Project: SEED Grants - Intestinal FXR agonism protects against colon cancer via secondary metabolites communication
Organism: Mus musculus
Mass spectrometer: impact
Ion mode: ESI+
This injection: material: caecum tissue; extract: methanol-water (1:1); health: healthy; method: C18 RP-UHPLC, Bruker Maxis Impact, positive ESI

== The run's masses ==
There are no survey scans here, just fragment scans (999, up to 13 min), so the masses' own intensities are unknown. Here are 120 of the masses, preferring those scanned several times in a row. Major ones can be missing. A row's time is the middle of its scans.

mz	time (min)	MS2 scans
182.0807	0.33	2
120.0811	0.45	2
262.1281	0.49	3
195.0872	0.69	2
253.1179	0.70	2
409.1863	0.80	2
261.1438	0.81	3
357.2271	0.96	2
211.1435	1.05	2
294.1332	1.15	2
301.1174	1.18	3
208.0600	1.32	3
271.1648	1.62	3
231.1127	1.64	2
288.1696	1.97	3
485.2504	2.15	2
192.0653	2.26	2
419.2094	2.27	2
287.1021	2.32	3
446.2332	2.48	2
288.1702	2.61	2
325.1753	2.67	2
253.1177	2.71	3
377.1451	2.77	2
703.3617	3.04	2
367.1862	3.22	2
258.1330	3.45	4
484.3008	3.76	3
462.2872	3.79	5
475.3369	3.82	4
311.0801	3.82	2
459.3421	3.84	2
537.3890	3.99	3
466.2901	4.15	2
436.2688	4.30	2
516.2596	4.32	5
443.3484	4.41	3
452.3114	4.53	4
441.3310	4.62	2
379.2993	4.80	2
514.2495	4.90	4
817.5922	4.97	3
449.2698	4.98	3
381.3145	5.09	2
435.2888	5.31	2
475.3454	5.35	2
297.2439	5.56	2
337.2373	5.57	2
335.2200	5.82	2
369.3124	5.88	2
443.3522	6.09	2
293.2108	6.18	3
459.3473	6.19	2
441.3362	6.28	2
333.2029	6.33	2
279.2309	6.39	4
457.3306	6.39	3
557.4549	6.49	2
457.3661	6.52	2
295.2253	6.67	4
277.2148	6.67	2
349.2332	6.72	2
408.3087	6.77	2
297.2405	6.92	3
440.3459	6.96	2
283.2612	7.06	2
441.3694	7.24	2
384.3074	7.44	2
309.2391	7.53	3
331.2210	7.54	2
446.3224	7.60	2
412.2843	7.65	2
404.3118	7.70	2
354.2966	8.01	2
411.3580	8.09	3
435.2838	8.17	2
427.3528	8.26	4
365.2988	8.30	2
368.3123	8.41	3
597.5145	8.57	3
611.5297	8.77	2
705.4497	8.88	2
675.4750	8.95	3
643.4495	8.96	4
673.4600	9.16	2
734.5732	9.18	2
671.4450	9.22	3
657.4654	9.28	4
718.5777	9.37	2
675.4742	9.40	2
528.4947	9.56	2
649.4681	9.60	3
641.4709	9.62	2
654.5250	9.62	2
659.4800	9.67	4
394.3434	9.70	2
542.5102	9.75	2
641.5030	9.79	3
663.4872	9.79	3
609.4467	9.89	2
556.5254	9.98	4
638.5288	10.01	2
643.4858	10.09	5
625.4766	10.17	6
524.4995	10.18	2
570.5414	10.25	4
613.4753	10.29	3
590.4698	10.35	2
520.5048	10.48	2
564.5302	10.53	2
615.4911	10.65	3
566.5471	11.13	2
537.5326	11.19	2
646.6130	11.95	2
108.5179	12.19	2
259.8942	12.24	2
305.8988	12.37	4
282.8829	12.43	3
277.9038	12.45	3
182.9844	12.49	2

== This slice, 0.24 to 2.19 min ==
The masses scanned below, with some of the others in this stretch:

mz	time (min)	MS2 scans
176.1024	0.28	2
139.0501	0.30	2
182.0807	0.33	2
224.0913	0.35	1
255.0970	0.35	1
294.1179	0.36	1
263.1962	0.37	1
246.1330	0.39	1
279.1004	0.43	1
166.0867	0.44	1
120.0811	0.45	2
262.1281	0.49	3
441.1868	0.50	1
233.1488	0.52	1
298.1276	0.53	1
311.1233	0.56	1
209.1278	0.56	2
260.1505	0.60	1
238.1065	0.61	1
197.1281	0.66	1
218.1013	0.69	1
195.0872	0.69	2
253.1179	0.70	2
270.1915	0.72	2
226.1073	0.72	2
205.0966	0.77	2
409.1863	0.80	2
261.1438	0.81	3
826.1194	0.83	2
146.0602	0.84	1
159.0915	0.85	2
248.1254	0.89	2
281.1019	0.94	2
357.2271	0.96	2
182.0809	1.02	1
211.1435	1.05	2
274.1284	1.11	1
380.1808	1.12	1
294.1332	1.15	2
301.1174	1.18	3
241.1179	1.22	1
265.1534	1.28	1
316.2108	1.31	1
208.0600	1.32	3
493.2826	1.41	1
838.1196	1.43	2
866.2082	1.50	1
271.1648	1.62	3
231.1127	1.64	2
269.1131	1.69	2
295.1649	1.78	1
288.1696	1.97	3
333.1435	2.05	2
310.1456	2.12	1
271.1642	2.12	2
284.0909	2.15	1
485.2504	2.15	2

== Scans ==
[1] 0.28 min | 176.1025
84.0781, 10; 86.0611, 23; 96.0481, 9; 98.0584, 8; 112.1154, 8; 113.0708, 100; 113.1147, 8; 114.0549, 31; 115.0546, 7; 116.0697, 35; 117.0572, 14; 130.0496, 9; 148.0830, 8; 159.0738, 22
[M+H]+ of C6H13N3O3, probably Citrulline, NC(=O)NCCCC(N)C(=O)O. Likely class: Carboxylic acids and derivatives.
Fragment ions:
86.0611 = C4H8NO+ (C2H6N2O2 lost)
98.0584 = C5H8NO+ (CH6N2O2 lost)
113.0708 = C5H9N2O+ (CH5NO2 lost)
114.0549 = C5H8NO2+ (CH6N2O lost)
116.0697 = C5H10NO2+ (piece *CCCC(N)C(=O)O)
130.0496 = C5H8NO3+ (CH6N2 lost)
Chance of each structure for C6H13N3O3 [M+H]+:
Citrulline, NC(=O)NCCCC(N)C(=O)O 0.76
other 0.24

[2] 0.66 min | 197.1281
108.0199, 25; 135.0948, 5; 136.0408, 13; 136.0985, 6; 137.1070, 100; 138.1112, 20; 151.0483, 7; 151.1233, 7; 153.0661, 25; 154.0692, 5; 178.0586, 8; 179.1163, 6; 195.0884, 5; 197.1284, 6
C10H17N2O2+; most likely C10H16N2O2 as [M+H]+. No structure assigned.
Fragment ions:
137.1070 = C8H13N2+ (C2H4O2 lost)
151.1233 = C9H15N2+ (CH2O2 lost)
153.0661 = C7H9N2O2+ (C3H8 lost)
179.1163 = C10H15N2O+ (H2O lost)
197.1284 = precursor

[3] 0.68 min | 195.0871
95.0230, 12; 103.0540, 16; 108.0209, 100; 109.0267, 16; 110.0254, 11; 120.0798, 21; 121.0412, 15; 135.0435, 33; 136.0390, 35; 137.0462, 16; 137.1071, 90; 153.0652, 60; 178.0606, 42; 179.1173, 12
C8H11N4O2+; most likely C8H10N4O2 as [M+H]+. No structure assigned. A better scan would help confirm this.
Fragment ions:
95.0230 = C4H3N2O+
136.0390 = C7H6NO2+ (CH5N3 lost)
137.0462 = C5H5N4O+ (C3H6O lost)
153.0652 = C7H9N2O2+ (CH2N2 lost)
178.0606 = C8H8N3O2+ (NH3 lost)

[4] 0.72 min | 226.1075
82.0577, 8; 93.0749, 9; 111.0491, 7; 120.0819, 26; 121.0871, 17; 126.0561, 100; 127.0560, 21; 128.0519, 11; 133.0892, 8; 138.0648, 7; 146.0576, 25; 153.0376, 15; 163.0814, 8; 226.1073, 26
Ion formula probably C11H16NO4+. A better scan would help confirm this.
Fragment ions:
120.0819 = C8H10N+
121.0871 = C5H13O3+
126.0561 = C6H8NO2+
226.1073 = precursor

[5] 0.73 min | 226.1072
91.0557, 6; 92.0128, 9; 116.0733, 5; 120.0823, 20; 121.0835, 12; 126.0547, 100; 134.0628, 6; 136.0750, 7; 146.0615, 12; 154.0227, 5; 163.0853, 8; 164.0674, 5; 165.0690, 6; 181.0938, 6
Ion formula probably C11H16NO4+.
Fragment ions:
91.0557 = C7H7+
121.0835 = C5H13O3+
126.0547 = C6H8NO2+
136.0750 = C8H10NO+ (C3H6O3 lost)

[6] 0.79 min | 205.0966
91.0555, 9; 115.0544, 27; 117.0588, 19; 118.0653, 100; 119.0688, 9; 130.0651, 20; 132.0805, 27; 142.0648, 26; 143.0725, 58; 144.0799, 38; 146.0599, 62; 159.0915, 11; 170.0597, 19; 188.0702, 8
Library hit: Tryptophan; C11H12N2O2; [M+H]+; NC(Cc1c[nH]c2ccccc12)C(=O)O.
Fragment ions:
91.0555 = C7H7+
115.0544 = C9H7+ (C2H6N2O2 lost)
118.0653 = C8H8N+ (piece *c1c[nH]c2ccccc12)
130.0651 = C9H8N+ indolylmethyl (quinolinium)
132.0805 = C9H10N+ (piece *Cc1c[nH]c2ccccc12)
142.0648 = C10H8N+ (CH5NO2 lost)
144.0799 = C10H10N+ (CH3NO2 lost)
146.0599 = C9H8NO+ (C2H5NO lost)
159.0915 = C10H11N2+ tryptophan immonium
170.0597 = C11H8NO+ (H2O + NH3 lost)
188.0702 = C11H10NO2+ (NH3 lost)

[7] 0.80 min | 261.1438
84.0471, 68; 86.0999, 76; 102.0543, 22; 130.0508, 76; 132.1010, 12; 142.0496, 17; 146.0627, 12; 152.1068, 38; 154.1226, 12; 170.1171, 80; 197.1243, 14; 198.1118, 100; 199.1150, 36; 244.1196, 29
Likely gamma-Glutamylleucine, CC(C)CC(NC(=O)CCC(N)C(=O)O)C(=O)O or a close isomer (C11H20N2O5, [M+H]+).
Fragment ions:
102.0543 = C4H8NO2+
130.0508 = C5H8NO3+
132.1010 = C6H14NO2+
142.0496 = C6H8NO3+
152.1068 = C9H14NO+
154.1226 = C9H16NO+
170.1171 = C9H16NO2+ (C2H5NO3 lost)
198.1118 = C10H16NO3+ (CH5NO2 lost)
244.1196 = C11H18NO5+ (NH3 lost)
Chance of each structure for C11H20N2O5 [M+H]+:
gamma-Glutamylleucine, CC(C)CC(NC(=O)CCC(N)C(=O)O)C(=O)O 0.45
gamma-Glu-Ile, CCC(C)C(NC(=O)CCC(N)C(=O)O)C(=O)O 0.05
CC(C)CC(NC(CCC(N)=O)C(=O)O)C(=O)O 0.04
Glu-Leu, CC(C)CC(NC(=O)C(N)CCC(=O)O)C(=O)O 0.03
other 0.43

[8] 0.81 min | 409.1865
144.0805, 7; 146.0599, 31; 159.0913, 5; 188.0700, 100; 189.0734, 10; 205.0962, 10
Ion formula C22H25N4O4+; adduct and structure open. Likely class: Indoles and derivatives.
Fragment ions:
144.0805 = C10H10N+
146.0599 = C9H8NO+
159.0913 = C10H11N2+
188.0700 = C11H10NO2+
205.0962 = C11H13N2O2+

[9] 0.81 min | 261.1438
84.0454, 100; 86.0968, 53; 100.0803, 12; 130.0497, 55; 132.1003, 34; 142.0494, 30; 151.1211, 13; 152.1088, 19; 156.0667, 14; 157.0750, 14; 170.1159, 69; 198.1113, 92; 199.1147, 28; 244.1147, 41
C11H20N2O5, [M+H]+: gamma-Glutamylleucine or an isomer (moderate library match). CC(C)CC(NC(=O)CCC(N)C(=O)O)C(=O)O.
Fragment ions:
84.0454 = C4H6NO+
86.0968 = C5H12N+
130.0497 = C5H8NO3+
132.1003 = C6H14NO2+
142.0494 = C6H8NO3+
170.1159 = C9H16NO2+ (C2H5NO3 lost)
198.1113 = C10H16NO3+ (CH5NO2 lost)
244.1147 = C11H18NO5+ (NH3 lost)

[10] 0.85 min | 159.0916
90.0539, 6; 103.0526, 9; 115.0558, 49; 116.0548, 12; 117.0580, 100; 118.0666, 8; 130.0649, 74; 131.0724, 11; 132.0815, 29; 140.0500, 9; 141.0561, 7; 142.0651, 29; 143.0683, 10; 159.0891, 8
C10H11N2+; most likely C10H10N2 as [M+H]+. No structure assigned.
Fragment ions:
103.0526 = C8H7+ (C2H4N2 lost)
130.0649 = C9H8N+ (CH3N lost)
132.0815 = C9H10N+ (HCN lost)
142.0651 = C10H8N+ (NH3 lost)
Chance of each structure for C10H10N2 [M+H]+:
Nicotyrine, Cn1cccc1-c1cccnc1 0.12
1,5-Naphthalenediamine, Nc1cccc2c(N)cccc12 0.06
2-methyl-8-quinolinamine, Cc1ccc2cccc(N)c2n1 0.04
other 0.78

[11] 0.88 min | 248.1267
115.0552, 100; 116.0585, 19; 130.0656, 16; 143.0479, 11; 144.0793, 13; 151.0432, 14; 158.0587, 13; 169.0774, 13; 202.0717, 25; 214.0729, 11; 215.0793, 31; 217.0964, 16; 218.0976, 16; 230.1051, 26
Ion formula probably C14H18NO3+.

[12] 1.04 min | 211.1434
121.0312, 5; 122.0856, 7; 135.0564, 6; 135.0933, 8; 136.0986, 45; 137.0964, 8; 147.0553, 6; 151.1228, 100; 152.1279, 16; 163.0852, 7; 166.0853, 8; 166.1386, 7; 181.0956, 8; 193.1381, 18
Ion formula probably C11H19N2O2+. The call may need more than this one scan.
Fragment ions:
137.0964 = C9H13O+ (C2H6N2O lost)
151.1228 = C9H15N2+ (C2H4O2 lost)
163.0852 = C9H11N2O+
166.0853 = C9H12NO2+ (C2H7N lost)
181.0956 = C9H13N2O2+ (C2H6 lost)

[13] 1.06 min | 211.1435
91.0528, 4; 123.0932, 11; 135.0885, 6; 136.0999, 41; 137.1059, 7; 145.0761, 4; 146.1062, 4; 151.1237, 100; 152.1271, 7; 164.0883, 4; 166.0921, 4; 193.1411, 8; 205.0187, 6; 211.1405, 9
Ion formula probably C11H19N2O2+. This ion alone may not settle the call.
Fragment ions:
91.0528 = C7H7+
145.0761 = C9H9N2+
151.1237 = C9H15N2+ (C2H4O2 lost)

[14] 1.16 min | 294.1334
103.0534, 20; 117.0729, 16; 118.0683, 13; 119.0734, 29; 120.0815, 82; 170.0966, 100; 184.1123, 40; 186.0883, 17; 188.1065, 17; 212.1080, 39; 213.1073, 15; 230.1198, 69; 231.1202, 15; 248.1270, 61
C15H20NO5+; most likely C15H19NO5 as [M+H]+. No structure assigned.
Fragment ions:
103.0534 = C8H7+
120.0815 = C8H10N+
170.0966 = C12H12N+
184.1123 = C13H14N+
188.1065 = C12H14NO+
212.1080 = C14H14NO+
248.1270 = C14H18NO3+ (CH2O2 lost)
Chance of each structure for C15H19NO5 [M+H]+:
CC(=O)C(CCC(=O)O)NC(Cc1ccccc1)C(=O)O (in silico) 0.17
other 0.83

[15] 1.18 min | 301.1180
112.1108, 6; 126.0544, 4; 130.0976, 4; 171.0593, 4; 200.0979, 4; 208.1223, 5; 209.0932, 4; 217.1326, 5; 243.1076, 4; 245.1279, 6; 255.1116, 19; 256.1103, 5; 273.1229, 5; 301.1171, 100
Ion formula probably C16H17N2O4+. A better scan would help confirm this.

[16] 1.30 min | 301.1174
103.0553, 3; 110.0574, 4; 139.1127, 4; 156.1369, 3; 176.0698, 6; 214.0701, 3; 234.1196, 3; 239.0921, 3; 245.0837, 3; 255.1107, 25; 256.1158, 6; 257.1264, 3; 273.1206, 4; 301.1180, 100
Ion formula probably C16H17N2O4+.
Fragment ions:
103.0553 = C8H7+
176.0698 = C10H10NO2+
255.1107 = C15H15N2O2+ (CH2O2 lost)
257.1264 = C15H17N2O2+ (CO2 lost)
273.1206 = C15H17N2O3+ (CO lost)
301.1180 = precursor

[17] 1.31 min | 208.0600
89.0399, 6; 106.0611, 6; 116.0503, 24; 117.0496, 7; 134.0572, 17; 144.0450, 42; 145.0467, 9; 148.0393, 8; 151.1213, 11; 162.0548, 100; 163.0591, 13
C10H10NO4+; most likely C10H9NO4 as [M+H]+. No structure assigned. Likely class: Indoles and derivatives.
Fragment ions:
89.0399 = C7H5+
116.0503 = C8H6N+ (C2H4O4 lost)
144.0450 = C9H6NO+ (CH2O2 + H2O lost)
148.0393 = C8H6NO2+ (C2H4O2 lost)
162.0548 = C9H8NO2+ (CH2O2 lost)
Chance of each structure for C10H9NO4 [M+H]+:
2-(7-hydroxy-2-oxo-1,3-dihydroindol-3-yl)acetic acid, O=C(O)CC1C(=O)Nc2c(O)cccc21 0.14
2-(6-hydroxy-2-oxo-1,3-dihydroindol-3-yl)acetic acid, O=C(O)CC1C(=O)Nc2cc(O)ccc21 0.05
2-(5-hydroxy-2-oxo-1,3-dihydroindol-3-yl)acetic acid, O=C(O)CC1C(=O)Nc2ccc(O)cc21 (in silico) 0.03
other 0.78

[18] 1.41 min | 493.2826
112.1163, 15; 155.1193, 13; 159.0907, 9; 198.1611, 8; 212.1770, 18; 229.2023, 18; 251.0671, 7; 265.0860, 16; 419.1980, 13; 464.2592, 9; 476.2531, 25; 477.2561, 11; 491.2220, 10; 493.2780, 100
Mass differences fit NH3 to 476.2531. Tentative formulas, best first: C24H42N2NaO7+, score 0.63; C25H41N4O4S+, score 0.25; C21H41N4O9+, score 0.09. The first would be C24H42N2O7 as [M+Na]+. If C24H42N2NaO7+: fragments: 464.2592 C23H39NNaO7+, 419.1980 C21H32NaO7+, 265.0860 C17H13O3+, 159.0907 C10H11N2+. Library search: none.

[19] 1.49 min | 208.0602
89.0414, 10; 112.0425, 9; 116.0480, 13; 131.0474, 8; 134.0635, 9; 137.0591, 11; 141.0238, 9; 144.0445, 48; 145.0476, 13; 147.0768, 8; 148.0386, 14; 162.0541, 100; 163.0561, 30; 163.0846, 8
C10H10NO4+; most likely C10H9NO4 as [M+H]+. No structure assigned.
Fragment ions:
116.0480 = C8H6N+ (C2H4O4 lost)
131.0474 = C9H7O+ (CH3NO3 lost)
137.0591 = C8H9O2+ (C2HNO2 lost)
144.0445 = C9H6NO+ (CH2O2 + H2O lost)
148.0386 = C8H6NO2+ (C2H4O2 lost)
162.0541 = C9H8NO2+ (CH2O2 lost)
Chance of each structure for C10H9NO4 [M+H]+:
2-(7-hydroxy-2-oxo-1,3-dihydroindol-3-yl)acetic acid, O=C(O)CC1C(=O)Nc2c(O)cccc21 0.14
2-(6-hydroxy-2-oxo-1,3-dihydroindol-3-yl)acetic acid, O=C(O)CC1C(=O)Nc2cc(O)ccc21 0.05
2-(5-hydroxy-2-oxo-1,3-dihydroindol-3-yl)acetic acid, O=C(O)CC1C(=O)Nc2ccc(O)cc21 (in silico) 0.03
other 0.78

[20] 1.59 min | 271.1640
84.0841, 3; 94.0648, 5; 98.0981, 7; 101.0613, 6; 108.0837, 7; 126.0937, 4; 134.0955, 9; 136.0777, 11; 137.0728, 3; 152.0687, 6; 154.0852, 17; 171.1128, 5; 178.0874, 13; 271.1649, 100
C13H23N2O4+; most likely C13H22N2O4 as [M+H]+. No structure assigned. A better scan would help confirm this.
Fragment ions:
94.0648 = C6H8N+
134.0955 = C9H12N+
152.0687 = C8H10NO2+
154.0852 = C8H12NO2+
171.1128 = C8H15N2O2+
178.0874 = C10H12NO2+
271.1649 = precursor

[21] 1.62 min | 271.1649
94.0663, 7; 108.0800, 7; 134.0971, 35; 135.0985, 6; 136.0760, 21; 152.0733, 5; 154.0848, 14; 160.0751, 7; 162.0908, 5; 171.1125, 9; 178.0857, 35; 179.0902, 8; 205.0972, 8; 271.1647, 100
Ion formula probably C13H23N2O4+.
Fragment ions:
94.0663 = C6H8N+
108.0800 = C7H10N+
134.0971 = C9H12N+
136.0760 = C8H10NO+
154.0848 = C8H12NO2+
160.0751 = C10H10NO+
162.0908 = C10H12NO+
171.1125 = C8H15N2O2+
178.0857 = C10H12NO2+
205.0972 = C11H13N2O2+
271.1647 = precursor

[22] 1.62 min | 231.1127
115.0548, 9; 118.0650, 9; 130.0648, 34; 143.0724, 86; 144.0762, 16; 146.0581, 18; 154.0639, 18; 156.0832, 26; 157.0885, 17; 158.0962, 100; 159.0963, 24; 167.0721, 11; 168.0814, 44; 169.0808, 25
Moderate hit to Tetrahydroharman-3-carboxylic acid, CC1NC(C(=O)O)Cc2c1[nH]c1ccccc21; C13H14N2O2 as [M+H]+. The formula is firmer than the structure.
Fragment ions:
115.0548 = C9H7+
118.0650 = C8H8N+
130.0648 = C9H8N+
146.0581 = C9H8NO+ (C4H7NO lost)
154.0639 = C11H8N+ (C2H7NO2 lost)
158.0962 = C11H12N+ (C2H3NO2 lost)
168.0814 = C12H10N+ (CH5NO2 lost)

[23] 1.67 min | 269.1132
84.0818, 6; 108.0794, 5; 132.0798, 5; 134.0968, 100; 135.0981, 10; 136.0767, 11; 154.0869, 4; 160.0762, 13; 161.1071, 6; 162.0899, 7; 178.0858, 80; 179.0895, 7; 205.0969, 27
C12H17N2O5+; most likely C12H16N2O5 as [M+H]+. No structure assigned.
Fragment ions:
84.0818 = C5H10N+
108.0794 = C7H10N+
132.0798 = C9H10N+
134.0968 = C9H12N+
136.0767 = C8H10NO+
154.0869 = C8H12NO2+
160.0762 = C10H10NO+
161.1071 = C10H13N2+
162.0899 = C10H12NO+
178.0858 = C10H12NO2+ (C2H5NO3 lost)
205.0969 = C11H13N2O2+ (CH2O2 + H2O lost)
Chance of each structure for C12H16N2O5 [M+H]+:
NC(CCCCn1c(C=O)ccc1C(=O)O)C(=O)O (in silico) 0.19
other 0.81

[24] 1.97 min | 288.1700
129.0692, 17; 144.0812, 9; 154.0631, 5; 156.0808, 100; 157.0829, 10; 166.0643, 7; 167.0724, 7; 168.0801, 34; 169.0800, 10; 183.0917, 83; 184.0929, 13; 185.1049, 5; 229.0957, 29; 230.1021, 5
Ion formula probably C16H22N3O2+.
Fragment ions:
129.0692 = C10H9+
144.0812 = C10H10N+
154.0631 = C11H8N+
156.0808 = C11H10N+
168.0801 = C12H10N+
183.0917 = C12H11N2+
185.1049 = C12H13N2+
229.0957 = C13H13N2O2+ (C3H9N lost)

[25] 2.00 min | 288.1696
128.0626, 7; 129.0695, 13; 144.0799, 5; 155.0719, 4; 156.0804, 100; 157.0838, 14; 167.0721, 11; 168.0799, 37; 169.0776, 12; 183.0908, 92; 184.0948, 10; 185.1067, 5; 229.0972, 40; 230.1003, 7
Ion formula probably C16H22N3O2+.
Fragment ions:
129.0695 = C10H9+
144.0799 = C10H10N+
156.0804 = C11H10N+
168.0799 = C12H10N+
183.0908 = C12H11N2+
185.1067 = C12H13N2+
229.0972 = C13H13N2O2+ (C3H9N lost)

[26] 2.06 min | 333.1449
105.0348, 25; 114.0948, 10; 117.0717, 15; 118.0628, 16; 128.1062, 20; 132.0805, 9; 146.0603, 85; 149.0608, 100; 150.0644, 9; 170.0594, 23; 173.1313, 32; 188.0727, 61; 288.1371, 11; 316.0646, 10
C17H21N2O5+; most likely C17H20N2O5 as [M+H]+. No structure assigned. A better scan would help confirm this.
Fragment ions:
105.0348 = C7H5O+
128.1062 = C7H14NO+
132.0805 = C9H10N+
146.0603 = C9H8NO+
149.0608 = C9H9O2+
170.0594 = C11H8NO+
173.1313 = C13H17+
Chance of each structure for C17H20N2O5 [M+H]+:
O=C(O)CCCCC(=O)NC(Cc1c[nH]c2ccccc12)C(=O)O (in silico) 0.11
CC(CCC(=O)NC(Cc1c[nH]c2ccccc12)C(=O)O)C(=O)O 0.08
CC(CCC(=O)O)C(=O)NC(Cc1c[nH]c2ccccc12)C(=O)O 0.08
CCOC(=O)CCC(=O)NC(Cc1c[nH]c2ccccc12)C(=O)O 0.05
other 0.68

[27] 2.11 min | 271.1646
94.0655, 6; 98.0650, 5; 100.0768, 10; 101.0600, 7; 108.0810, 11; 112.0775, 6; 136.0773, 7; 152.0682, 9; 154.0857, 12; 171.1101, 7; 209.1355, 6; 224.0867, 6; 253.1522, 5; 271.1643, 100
Ion formula probably C13H23N2O4+. This ion alone may not settle the call.

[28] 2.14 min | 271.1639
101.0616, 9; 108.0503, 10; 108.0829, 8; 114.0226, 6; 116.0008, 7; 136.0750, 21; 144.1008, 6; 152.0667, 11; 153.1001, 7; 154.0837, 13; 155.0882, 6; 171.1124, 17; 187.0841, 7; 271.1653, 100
Tentative formulas, best first: C13H23N2O4+, score 0.11. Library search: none.

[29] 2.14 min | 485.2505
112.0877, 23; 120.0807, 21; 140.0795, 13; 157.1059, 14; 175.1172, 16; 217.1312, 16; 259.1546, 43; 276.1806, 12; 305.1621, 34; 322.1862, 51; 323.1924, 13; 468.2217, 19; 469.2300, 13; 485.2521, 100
Mass differences fit NH3 to 468.2217. Tentative formulas, best first: C27H34N4NaO3+, score 0.08. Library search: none.

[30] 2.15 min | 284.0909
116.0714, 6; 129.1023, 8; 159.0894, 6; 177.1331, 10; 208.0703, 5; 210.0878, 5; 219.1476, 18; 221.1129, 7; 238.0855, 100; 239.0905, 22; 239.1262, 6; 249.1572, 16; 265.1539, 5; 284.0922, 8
Ion formula probably C16H14NO4+.
Fragment ions:
238.0855 = C15H12NO2+ (CH2O2 lost)
284.0922 = precursor

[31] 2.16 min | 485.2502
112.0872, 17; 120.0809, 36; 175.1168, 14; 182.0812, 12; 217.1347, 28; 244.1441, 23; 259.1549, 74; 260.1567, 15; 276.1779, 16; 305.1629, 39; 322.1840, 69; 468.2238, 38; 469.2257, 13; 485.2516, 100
Mass differences fit NH3 to 468.2238. Tentative formulas, best first: C23H37N2O9+, score 0.08. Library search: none.

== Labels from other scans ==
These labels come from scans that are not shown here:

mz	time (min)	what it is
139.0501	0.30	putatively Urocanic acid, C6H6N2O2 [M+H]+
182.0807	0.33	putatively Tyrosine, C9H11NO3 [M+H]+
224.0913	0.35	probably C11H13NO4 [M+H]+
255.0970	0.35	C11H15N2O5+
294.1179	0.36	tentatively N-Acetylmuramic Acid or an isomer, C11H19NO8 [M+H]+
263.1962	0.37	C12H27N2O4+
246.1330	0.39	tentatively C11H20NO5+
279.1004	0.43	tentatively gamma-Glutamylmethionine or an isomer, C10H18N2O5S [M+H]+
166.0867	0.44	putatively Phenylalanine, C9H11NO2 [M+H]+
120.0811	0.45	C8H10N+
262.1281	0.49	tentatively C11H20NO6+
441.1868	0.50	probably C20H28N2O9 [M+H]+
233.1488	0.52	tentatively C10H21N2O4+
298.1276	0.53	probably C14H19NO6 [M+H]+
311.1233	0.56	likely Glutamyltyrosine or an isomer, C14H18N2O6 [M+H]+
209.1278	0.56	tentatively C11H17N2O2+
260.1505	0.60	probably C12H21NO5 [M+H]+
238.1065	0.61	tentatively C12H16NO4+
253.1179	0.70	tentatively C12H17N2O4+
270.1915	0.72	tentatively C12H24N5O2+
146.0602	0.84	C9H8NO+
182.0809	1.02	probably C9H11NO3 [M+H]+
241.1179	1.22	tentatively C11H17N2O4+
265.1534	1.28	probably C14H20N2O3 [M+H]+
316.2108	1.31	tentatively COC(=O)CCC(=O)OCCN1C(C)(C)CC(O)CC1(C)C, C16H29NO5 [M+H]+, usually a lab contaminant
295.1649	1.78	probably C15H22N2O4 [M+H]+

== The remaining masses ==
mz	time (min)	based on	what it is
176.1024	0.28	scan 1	likely Citrulline, C6H13N3O3 [M+H]+
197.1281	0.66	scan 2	probably C10H16N2O2 [M+H]+
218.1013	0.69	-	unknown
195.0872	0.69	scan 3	probably C8H10N4O2 [M+H]+
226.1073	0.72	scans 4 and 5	tentatively C11H16NO4+
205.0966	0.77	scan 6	putatively Tryptophan, C11H12N2O2 [M+H]+
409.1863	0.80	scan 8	C22H25N4O4+
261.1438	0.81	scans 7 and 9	likely gamma-Glutamylleucine or an isomer, C11H20N2O5 [M+H]+
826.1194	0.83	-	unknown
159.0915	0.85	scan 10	probably C10H10N2 [M+H]+
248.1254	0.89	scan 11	tentatively C14H18NO3+
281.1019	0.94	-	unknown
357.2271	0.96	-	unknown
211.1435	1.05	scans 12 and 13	tentatively C11H19N2O2+
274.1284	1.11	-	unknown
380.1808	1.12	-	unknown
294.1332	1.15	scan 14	probably C15H19NO5 [M+H]+
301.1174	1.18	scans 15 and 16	tentatively C16H17N2O4+
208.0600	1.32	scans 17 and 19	probably C10H9NO4 [M+H]+
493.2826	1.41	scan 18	unknown
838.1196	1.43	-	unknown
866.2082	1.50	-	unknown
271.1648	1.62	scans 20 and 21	probably C13H22N2O4 [M+H]+
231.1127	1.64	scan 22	tentatively Tetrahydroharman-3-carboxylic acid or an isomer, C13H14N2O2 [M+H]+
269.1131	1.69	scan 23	probably C12H16N2O5 [M+H]+
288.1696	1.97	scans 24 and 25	tentatively C16H22N3O2+
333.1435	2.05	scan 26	probably C17H20N2O5 [M+H]+
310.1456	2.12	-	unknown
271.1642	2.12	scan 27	tentatively C13H23N2O4+
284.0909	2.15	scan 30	tentatively C16H14NO4+
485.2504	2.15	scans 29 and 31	unknown